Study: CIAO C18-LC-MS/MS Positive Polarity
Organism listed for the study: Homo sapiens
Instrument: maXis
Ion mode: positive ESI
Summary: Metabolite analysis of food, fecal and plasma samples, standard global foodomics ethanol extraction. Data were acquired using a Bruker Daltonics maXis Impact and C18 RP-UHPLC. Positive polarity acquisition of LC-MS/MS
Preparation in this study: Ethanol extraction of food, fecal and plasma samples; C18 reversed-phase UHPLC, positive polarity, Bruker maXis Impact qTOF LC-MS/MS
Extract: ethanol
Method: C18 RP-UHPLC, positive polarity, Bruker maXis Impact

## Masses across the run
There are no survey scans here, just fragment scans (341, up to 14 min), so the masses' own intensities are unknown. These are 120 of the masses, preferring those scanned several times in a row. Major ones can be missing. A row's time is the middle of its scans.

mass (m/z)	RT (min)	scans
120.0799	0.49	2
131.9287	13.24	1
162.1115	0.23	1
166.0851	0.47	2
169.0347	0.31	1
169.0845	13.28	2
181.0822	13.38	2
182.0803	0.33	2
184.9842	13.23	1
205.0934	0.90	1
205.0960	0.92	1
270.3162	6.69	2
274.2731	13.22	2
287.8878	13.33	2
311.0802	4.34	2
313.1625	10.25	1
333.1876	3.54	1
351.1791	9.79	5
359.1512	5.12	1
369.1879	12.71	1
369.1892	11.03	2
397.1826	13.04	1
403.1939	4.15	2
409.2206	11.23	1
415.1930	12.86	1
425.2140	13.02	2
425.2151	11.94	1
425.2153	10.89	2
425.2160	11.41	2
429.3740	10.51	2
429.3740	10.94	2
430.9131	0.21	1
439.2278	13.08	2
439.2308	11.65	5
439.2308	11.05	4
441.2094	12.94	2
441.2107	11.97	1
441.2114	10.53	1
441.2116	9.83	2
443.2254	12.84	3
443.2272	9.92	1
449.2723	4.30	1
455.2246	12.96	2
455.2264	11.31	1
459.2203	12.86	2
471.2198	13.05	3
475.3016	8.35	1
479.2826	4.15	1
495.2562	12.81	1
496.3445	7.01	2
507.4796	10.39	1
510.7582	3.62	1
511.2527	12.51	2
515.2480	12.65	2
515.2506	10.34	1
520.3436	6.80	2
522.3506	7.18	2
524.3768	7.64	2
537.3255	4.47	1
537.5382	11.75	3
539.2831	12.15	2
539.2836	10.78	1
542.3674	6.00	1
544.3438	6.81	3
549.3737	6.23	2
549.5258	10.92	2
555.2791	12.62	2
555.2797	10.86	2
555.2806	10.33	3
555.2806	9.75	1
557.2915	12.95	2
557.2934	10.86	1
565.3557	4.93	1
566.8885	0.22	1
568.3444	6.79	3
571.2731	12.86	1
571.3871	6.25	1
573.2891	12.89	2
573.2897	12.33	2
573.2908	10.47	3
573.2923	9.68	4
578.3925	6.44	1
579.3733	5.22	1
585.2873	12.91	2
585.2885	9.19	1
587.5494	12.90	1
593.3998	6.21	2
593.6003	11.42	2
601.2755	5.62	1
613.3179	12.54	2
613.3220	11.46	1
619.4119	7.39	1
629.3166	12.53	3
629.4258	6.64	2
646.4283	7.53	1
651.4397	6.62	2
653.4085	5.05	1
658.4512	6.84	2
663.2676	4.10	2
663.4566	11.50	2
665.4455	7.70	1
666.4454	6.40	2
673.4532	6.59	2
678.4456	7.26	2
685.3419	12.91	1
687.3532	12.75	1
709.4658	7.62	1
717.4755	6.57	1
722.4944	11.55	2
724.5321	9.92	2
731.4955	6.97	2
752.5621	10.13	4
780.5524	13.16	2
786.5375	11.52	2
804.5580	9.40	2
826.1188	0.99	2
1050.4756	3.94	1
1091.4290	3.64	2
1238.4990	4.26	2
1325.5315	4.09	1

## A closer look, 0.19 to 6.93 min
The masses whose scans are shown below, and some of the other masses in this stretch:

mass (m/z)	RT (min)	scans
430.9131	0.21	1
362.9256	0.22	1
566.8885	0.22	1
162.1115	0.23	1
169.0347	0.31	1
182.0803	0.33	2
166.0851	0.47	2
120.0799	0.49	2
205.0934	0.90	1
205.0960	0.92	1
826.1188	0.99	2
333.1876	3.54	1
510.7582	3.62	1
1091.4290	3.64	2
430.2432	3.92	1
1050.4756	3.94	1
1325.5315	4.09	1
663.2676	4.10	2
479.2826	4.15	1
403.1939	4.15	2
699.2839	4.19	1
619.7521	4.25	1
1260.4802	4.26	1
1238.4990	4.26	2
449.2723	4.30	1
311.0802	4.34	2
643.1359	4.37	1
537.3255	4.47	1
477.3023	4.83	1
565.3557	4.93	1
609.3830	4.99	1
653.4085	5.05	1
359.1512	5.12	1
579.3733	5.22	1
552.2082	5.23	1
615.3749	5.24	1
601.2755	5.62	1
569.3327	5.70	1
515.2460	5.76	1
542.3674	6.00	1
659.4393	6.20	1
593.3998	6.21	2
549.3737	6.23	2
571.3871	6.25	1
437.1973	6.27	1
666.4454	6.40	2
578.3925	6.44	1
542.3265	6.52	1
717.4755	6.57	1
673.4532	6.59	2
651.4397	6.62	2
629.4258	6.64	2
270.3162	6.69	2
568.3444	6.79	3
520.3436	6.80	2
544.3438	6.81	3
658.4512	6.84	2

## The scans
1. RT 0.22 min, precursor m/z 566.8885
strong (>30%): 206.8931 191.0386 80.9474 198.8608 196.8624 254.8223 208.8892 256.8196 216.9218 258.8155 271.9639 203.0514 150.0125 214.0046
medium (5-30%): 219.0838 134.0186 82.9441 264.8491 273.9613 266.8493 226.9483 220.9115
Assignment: Reads as salt cluster ion. Estimated probability 0.80.

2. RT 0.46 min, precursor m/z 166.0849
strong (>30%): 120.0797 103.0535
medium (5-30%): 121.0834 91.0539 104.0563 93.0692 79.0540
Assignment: Mass differences fit CH2O2 to 120.0797. Fragment formulas: 120.0797 C8H10N+, 103.0535 C8H7+, 93.0692 C7H9+, 91.0539 C7H7+. Likely formula C9H11NO2 ([M+H]+, ion C9H12NO2+). Estimated probability 0.88.
Ranked candidates for C9H11NO2 [M+H]+:
  Phenylalanine, NC(Cc1ccccc1)C(=O)O, p=0.30
  something else, p=0.70

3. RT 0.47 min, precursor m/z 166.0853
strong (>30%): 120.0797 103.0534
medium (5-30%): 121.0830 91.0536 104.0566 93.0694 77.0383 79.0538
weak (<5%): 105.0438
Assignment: Mass differences fit CH2O2 to 120.0797. Peaks explained: 120.0797 C8H10N+, 103.0534 C8H7+, 93.0694 C7H9+, 91.0536 C7H7+, 79.0538 C6H7+, 77.0383 C6H5+. Likely formula C9H11NO2 ([M+H]+, ion C9H12NO2+). Estimated probability 0.88.
Ranked candidates for C9H11NO2 [M+H]+:
  Phenylalanine, NC(Cc1ccccc1)C(=O)O, p=0.30
  something else, p=0.70

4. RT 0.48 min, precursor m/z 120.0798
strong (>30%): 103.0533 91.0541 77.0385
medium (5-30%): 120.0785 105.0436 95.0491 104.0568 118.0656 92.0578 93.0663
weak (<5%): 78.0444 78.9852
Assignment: Mass differences fit NH3 to 103.0533. Best ion formula, uncertain: C8H10N+. A better scan would help confirm this. Estimated probability 0.89.

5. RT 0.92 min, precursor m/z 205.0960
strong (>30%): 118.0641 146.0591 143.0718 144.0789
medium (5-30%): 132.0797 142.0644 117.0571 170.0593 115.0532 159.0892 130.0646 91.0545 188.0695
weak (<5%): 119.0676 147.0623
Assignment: Mass differences fit NH3 to 188.0695, H2O + NH3 to 170.0593, CH2O2 to 159.0892, C2H5NO2 to 130.0646. Assigned product ions: 146.0591 C9H8NO+, 144.0789 C10H10N+, 118.0641 C8H8N+. Likely Tryptophan, NC(Cc1c[nH]c2ccccc12)C(=O)O (C11H12N2O2, [M+H]+). Estimated probability 0.72.
Ranked candidates for C11H12N2O2 [M+H]+:
  Tryptophan, NC(Cc1c[nH]c2ccccc12)C(=O)O, p=0.72
  something else, p=0.28

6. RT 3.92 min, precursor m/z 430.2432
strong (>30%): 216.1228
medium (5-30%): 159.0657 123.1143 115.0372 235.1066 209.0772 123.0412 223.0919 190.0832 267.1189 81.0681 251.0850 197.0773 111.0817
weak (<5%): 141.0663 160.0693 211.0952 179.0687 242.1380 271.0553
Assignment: Fragment formulas: 216.1228 C10H18NO4+, 211.0952 C11H15O4+, 159.0657 C7H11O4+, 115.0372 C5H7O3+, 111.0817 C7H11O+, 81.0681 C6H9+. Likely COC(=O)CCC(=O)OCCN1C(C)(C)CC(OC(=O)CCC(=O)OC)CC1(C)C (C21H35NO8, [M+H]+). Estimated probability 0.73.
Ranked candidates for C21H35NO8 [M+H]+:
  COC(=O)CCC(=O)OCCN1C(C)(C)CC(OC(=O)CCC(=O)OC)CC1(C)C, p=0.73
  something else, p=0.27

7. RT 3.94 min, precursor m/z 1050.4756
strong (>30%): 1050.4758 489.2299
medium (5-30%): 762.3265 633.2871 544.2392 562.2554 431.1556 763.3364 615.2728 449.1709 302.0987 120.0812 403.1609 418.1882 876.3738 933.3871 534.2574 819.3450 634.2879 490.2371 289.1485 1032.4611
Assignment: Mass differences fit H2O to 1032.4611. Assigned product ions: 1032.4611 C45H66N11O17+, 120.0812 C8H10N+. Best ion formula, uncertain: C45H68N11O18+. Estimated probability 0.69.

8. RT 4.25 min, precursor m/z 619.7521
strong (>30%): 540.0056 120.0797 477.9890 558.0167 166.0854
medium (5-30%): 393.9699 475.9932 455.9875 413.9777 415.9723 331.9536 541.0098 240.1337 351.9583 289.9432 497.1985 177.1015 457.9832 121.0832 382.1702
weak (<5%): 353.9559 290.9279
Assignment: Reads as inorganic or metal-containing ion. Estimated probability 0.80.

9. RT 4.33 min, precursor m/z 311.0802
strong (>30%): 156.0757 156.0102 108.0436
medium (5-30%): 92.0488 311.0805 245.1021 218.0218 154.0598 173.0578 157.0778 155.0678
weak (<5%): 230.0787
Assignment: Assigned product ions: 245.1021 C12H13N4O2+, 218.0218 C6H8N3O4S+, 156.0757 C6H10N3O2+, 156.0102 C6H6NO2S+, 108.0436 C6H6NO+, 92.0488 C6H6N+. Likely Sulfadimethoxine, COc1cc(NS(=O)(=O)c2ccc(N)cc2)nc(OC)n1 (C12H14N4O4S, [M+H]+). Estimated probability 0.79. Likely class: Benzene and substituted derivatives.
Ranked candidates for C12H14N4O4S [M+H]+:
  Sulfadimethoxine, COc1cc(NS(=O)(=O)c2ccc(N)cc2)nc(OC)n1, p=0.79
  sulphamoprine, COc1cc(OC)nc(NS(=O)(=O)c2ccc(N)cc2)n1, p=0.09
  Sulfadoxine, COc1ncnc(NS(=O)(=O)c2ccc(N)cc2)c1OC, p=0.05
  something else, p=0.07

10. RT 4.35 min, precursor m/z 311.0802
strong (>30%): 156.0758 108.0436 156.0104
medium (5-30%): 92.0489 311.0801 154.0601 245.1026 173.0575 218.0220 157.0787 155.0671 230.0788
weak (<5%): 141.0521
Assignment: Likely Sulfadimethoxine, COc1cc(NS(=O)(=O)c2ccc(N)cc2)nc(OC)n1 (C12H14N4O4S, [M+H]+). Estimated probability 0.79.
Ranked candidates for C12H14N4O4S [M+H]+:
  Sulfadimethoxine, COc1cc(NS(=O)(=O)c2ccc(N)cc2)nc(OC)n1, p=0.79
  sulphamoprine, COc1cc(OC)nc(NS(=O)(=O)c2ccc(N)cc2)n1, p=0.09
  Sulfadoxine, COc1ncnc(NS(=O)(=O)c2ccc(N)cc2)c1OC, p=0.05
  something else, p=0.07

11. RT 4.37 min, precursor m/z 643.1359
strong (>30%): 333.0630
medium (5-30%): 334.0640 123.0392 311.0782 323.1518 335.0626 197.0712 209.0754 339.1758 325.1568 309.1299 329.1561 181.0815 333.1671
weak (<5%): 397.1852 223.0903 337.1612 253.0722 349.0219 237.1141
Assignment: Appears at about the same time as scan 9, and together they fit one molecule, C12H14N4O4S, as [M+H]+ there and [2M+Na]+ here. The ion is then C24H28N8NaO8S2+.

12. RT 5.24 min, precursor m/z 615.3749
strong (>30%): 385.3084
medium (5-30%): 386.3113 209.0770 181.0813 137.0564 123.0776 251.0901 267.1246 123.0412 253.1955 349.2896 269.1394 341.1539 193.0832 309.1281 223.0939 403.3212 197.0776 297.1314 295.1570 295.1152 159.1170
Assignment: Assigned product ions: 385.3084 C26H41O2+, 251.0901 C13H15O5+. Best ion formula, uncertain: C32H55O11+. Estimated probability 0.56.
Ranked candidates for C32H54O11 [M+H]+:
  CC(O)C(O)CCC(C)C1CCC2C3C(O)CC4CC(OC5OC(C(=O)O)C(O)C(O)C5O)CCC4(C)C3CC(O)C12C (in silico), p=0.12
  something else, p=0.88

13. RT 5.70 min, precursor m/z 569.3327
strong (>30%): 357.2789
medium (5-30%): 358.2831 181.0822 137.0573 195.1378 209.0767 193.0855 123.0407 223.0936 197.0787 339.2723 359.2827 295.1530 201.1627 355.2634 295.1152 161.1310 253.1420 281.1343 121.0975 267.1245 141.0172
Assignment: Assigned ions: 357.2789 C24H37O2+, 201.1627 C15H21+, 195.1378 C12H19O2+. [M+H]+ of C30H48O10; a weak lead is CC(CCC(=O)O)C1CCC2C3C(O)CC4CC(OC5OC(C(=O)O)C(O)C(O)C5O)CCC4(C)C3CCC12C or something close to it. Estimated probability 0.66. Likely class: Steroids and steroid derivatives.
Ranked candidates for C30H48O10 [M+H]+:
  CC(CCC(=O)O)C1CCC2C3C(O)CC4CC(OC5OC(C(=O)O)C(O)C(O)C5O)CCC4(C)C3CCC12C, p=0.05
  hyodeoxycholate 6-O-(beta-glucuronate), CC(CCC(=O)O)C1CCC2C3CC(OC4OC(C(=O)O)C(O)C(O)C4O)C4CC(O)CCC4(C)C3CCC12C, p=0.04
  deoxycholic acid 3-glucuronide, CC(CCC(=O)O)C1CCC2C3CCC4CC(OC5OC(C(=O)O)C(O)C(O)C5O)CCC4(C)C3CC(O)C12C, p=0.03
  something else, p=0.88

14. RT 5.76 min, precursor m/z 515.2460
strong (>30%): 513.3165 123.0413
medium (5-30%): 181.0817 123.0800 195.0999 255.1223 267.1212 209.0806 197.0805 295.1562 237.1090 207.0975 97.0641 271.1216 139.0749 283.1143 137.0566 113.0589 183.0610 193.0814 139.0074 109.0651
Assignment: Best ion formula, uncertain: C21H35N6O9+. The call may need more than this one scan. Estimated probability 0.61.

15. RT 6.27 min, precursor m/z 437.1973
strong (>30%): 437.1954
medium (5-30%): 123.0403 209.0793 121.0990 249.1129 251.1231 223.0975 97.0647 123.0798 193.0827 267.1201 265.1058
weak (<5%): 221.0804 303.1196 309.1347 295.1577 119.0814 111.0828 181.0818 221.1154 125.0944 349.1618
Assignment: Best ion formula, uncertain: C24H30NaO6+. A better scan would help confirm this. Estimated probability 0.70.

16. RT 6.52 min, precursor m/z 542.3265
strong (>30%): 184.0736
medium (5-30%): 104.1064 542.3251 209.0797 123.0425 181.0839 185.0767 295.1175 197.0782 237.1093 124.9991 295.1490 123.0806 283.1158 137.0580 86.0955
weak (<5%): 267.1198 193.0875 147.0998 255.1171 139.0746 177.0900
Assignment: Likely formula C28H48NO7P ([M+H]+, ion C28H49NO7P+). Estimated probability 0.93.

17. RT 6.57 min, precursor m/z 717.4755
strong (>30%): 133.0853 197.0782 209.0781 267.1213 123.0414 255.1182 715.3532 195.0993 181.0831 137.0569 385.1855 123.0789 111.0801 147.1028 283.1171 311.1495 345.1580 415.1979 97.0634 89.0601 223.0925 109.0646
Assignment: Best ion formula, uncertain: C36H70NaO12+. The call may need more than this one scan. Estimated probability 0.65.
Ranked candidates for C36H70O12 [M+Na]+:
  CCCCCCCCCCCCCCCCCC(=O)OCCOCCOCCOCCOCCOCCOCCOCCOCC(=O)O, p=0.27
  something else, p=0.73

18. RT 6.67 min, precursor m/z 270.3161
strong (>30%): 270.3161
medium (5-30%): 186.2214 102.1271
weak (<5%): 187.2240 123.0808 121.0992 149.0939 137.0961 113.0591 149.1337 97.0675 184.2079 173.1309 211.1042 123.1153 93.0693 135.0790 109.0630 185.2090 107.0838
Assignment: Best ion formula, uncertain: C18H40N+. A better scan would help confirm this. Estimated probability 0.84.

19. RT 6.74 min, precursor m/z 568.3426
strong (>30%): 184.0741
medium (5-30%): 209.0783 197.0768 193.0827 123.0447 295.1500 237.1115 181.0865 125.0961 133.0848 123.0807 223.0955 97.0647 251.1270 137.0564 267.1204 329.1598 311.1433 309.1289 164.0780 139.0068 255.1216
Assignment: Fragment formulas: 311.1433 C23H19O+, 251.1270 C14H19O4+, 125.0961 C8H13O+, 97.0647 C6H9O+. Probably LPC 22:6, C30H50NO7P, as [M+H]+. Estimated probability 0.81.

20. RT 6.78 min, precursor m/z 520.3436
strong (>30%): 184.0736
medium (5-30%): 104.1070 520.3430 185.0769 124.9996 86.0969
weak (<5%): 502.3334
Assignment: Peaks explained: 124.9996 C2H6O4P+, 104.1070 C5H14NO+, 86.0969 C5H12N+. Likely formula C26H50NO7P ([M+H]+, ion C26H51NO7P+). Estimated probability 0.98. Likely class: Glycerophospholipids.

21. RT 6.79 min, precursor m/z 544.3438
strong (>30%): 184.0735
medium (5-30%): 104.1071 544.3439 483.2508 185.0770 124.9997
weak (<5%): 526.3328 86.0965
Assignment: A weak lead: LPC 20:4, C28H50NO7P, [M+H]+. A better scan would help confirm this. Estimated probability 0.66.

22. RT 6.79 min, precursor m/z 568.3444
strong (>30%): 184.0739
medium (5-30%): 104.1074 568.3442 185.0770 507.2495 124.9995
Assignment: Peaks explained: 124.9995 C2H6O4P+, 104.1074 C5H14NO+. Probably LPC 22:6, C30H50NO7P, as [M+H]+. Estimated probability 0.84.

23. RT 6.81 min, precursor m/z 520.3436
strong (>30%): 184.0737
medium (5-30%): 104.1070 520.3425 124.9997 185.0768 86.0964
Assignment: Fragment formulas: 124.9997 C2H6O4P+, 104.1070 C5H14NO+. Likely formula C26H50NO7P ([M+H]+, ion C26H51NO7P+). Estimated probability 0.98.

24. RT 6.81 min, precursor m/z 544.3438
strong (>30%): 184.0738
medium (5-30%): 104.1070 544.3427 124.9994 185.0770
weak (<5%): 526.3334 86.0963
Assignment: Fragment formulas: 124.9994 C2H6O4P+, 104.1070 C5H14NO+, 86.0963 C5H12N+. Probably LPC 20:4, C28H50NO7P, as [M+H]+. Estimated probability 0.90.

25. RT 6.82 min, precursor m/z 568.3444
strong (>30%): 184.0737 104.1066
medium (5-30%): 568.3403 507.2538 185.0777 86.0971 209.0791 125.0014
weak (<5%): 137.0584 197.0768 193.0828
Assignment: Assigned product ions: 104.1066 C5H14NO+, 86.0971 C5H12N+. A weak lead: LPC 22:6, C30H50NO7P, [M+H]+. Estimated probability 0.52.

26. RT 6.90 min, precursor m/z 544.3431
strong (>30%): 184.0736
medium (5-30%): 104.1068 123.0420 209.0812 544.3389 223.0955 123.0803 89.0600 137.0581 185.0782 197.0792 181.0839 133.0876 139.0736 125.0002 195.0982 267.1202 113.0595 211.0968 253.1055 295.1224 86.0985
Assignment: Peaks explained: 139.0736 C8H11O2+, 125.0002 C2H6O4P+, 104.1068 C5H14NO+. A weak lead: LPC 20:4, C28H50NO7P, [M+H]+. Estimated probability 0.59.

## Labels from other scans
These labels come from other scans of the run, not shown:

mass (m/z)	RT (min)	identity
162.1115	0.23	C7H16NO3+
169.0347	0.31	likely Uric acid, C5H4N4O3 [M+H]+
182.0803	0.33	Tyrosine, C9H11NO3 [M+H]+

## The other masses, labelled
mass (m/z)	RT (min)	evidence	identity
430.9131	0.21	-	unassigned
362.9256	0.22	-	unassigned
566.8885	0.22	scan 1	probably a salt cluster ion
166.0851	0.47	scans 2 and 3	probably C9H11NO2 [M+H]+
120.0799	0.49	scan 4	tentatively C8H10N+
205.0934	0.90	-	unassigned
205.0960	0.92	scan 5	likely Tryptophan, C11H12N2O2 [M+H]+
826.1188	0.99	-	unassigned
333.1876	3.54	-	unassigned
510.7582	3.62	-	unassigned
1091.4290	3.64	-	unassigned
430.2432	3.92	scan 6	likely COC(=O)CCC(=O)OCCN1C(C)(C)CC(OC(=O)CCC(=O)OC)CC1(C)C, C21H35NO8 [M+H]+, usually a lab contaminant
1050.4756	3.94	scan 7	tentatively C45H68N11O18+
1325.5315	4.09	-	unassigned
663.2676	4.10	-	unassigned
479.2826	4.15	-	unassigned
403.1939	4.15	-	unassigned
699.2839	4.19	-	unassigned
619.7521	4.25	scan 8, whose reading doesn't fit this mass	unassigned
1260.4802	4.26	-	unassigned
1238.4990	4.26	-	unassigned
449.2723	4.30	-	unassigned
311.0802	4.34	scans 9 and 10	likely Sulfadimethoxine, C12H14N4O4S [M+H]+, often an added standard
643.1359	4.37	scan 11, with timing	probably [2M+Na]+ of the molecule that gives 311.0802 (likely Sulfadimethoxine), often an added standard
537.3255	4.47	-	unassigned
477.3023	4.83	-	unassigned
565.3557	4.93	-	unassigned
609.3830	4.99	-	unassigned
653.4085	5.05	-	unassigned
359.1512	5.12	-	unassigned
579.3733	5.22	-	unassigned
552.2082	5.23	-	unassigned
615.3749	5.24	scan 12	tentatively C32H55O11+
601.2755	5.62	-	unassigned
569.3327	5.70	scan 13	tentatively CC(CCC(=O)O)C1CCC2C3C(O)CC4CC(OC5OC(C(=O)O)C(O)C(O)C5O)CCC4(C)C3CCC12C or an isomer, C30H48O10 [M+H]+
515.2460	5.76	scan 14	tentatively C21H35N6O9+
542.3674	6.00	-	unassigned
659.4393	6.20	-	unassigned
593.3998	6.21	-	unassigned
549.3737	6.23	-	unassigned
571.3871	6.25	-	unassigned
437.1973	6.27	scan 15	tentatively C24H30NaO6+
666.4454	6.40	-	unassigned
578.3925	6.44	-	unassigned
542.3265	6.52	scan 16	probably C28H48NO7P [M+H]+
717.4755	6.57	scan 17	tentatively C36H70NaO12+
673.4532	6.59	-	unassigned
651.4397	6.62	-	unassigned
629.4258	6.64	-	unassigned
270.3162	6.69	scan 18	tentatively C18H40N+
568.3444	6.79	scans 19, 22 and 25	likely LPC 22:6, C30H50NO7P [M+H]+
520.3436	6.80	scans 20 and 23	probably C26H50NO7P [M+H]+
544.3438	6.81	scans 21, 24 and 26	likely LPC 20:4, C28H50NO7P [M+H]+
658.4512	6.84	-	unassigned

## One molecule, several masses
- At 4.34 min, 2 masses probably come from one molecule, likely Sulfadimethoxine (C12H14N4O4S), often an added standard: 311.0802 [M+H]+ and 643.1359 [2M+Na]+.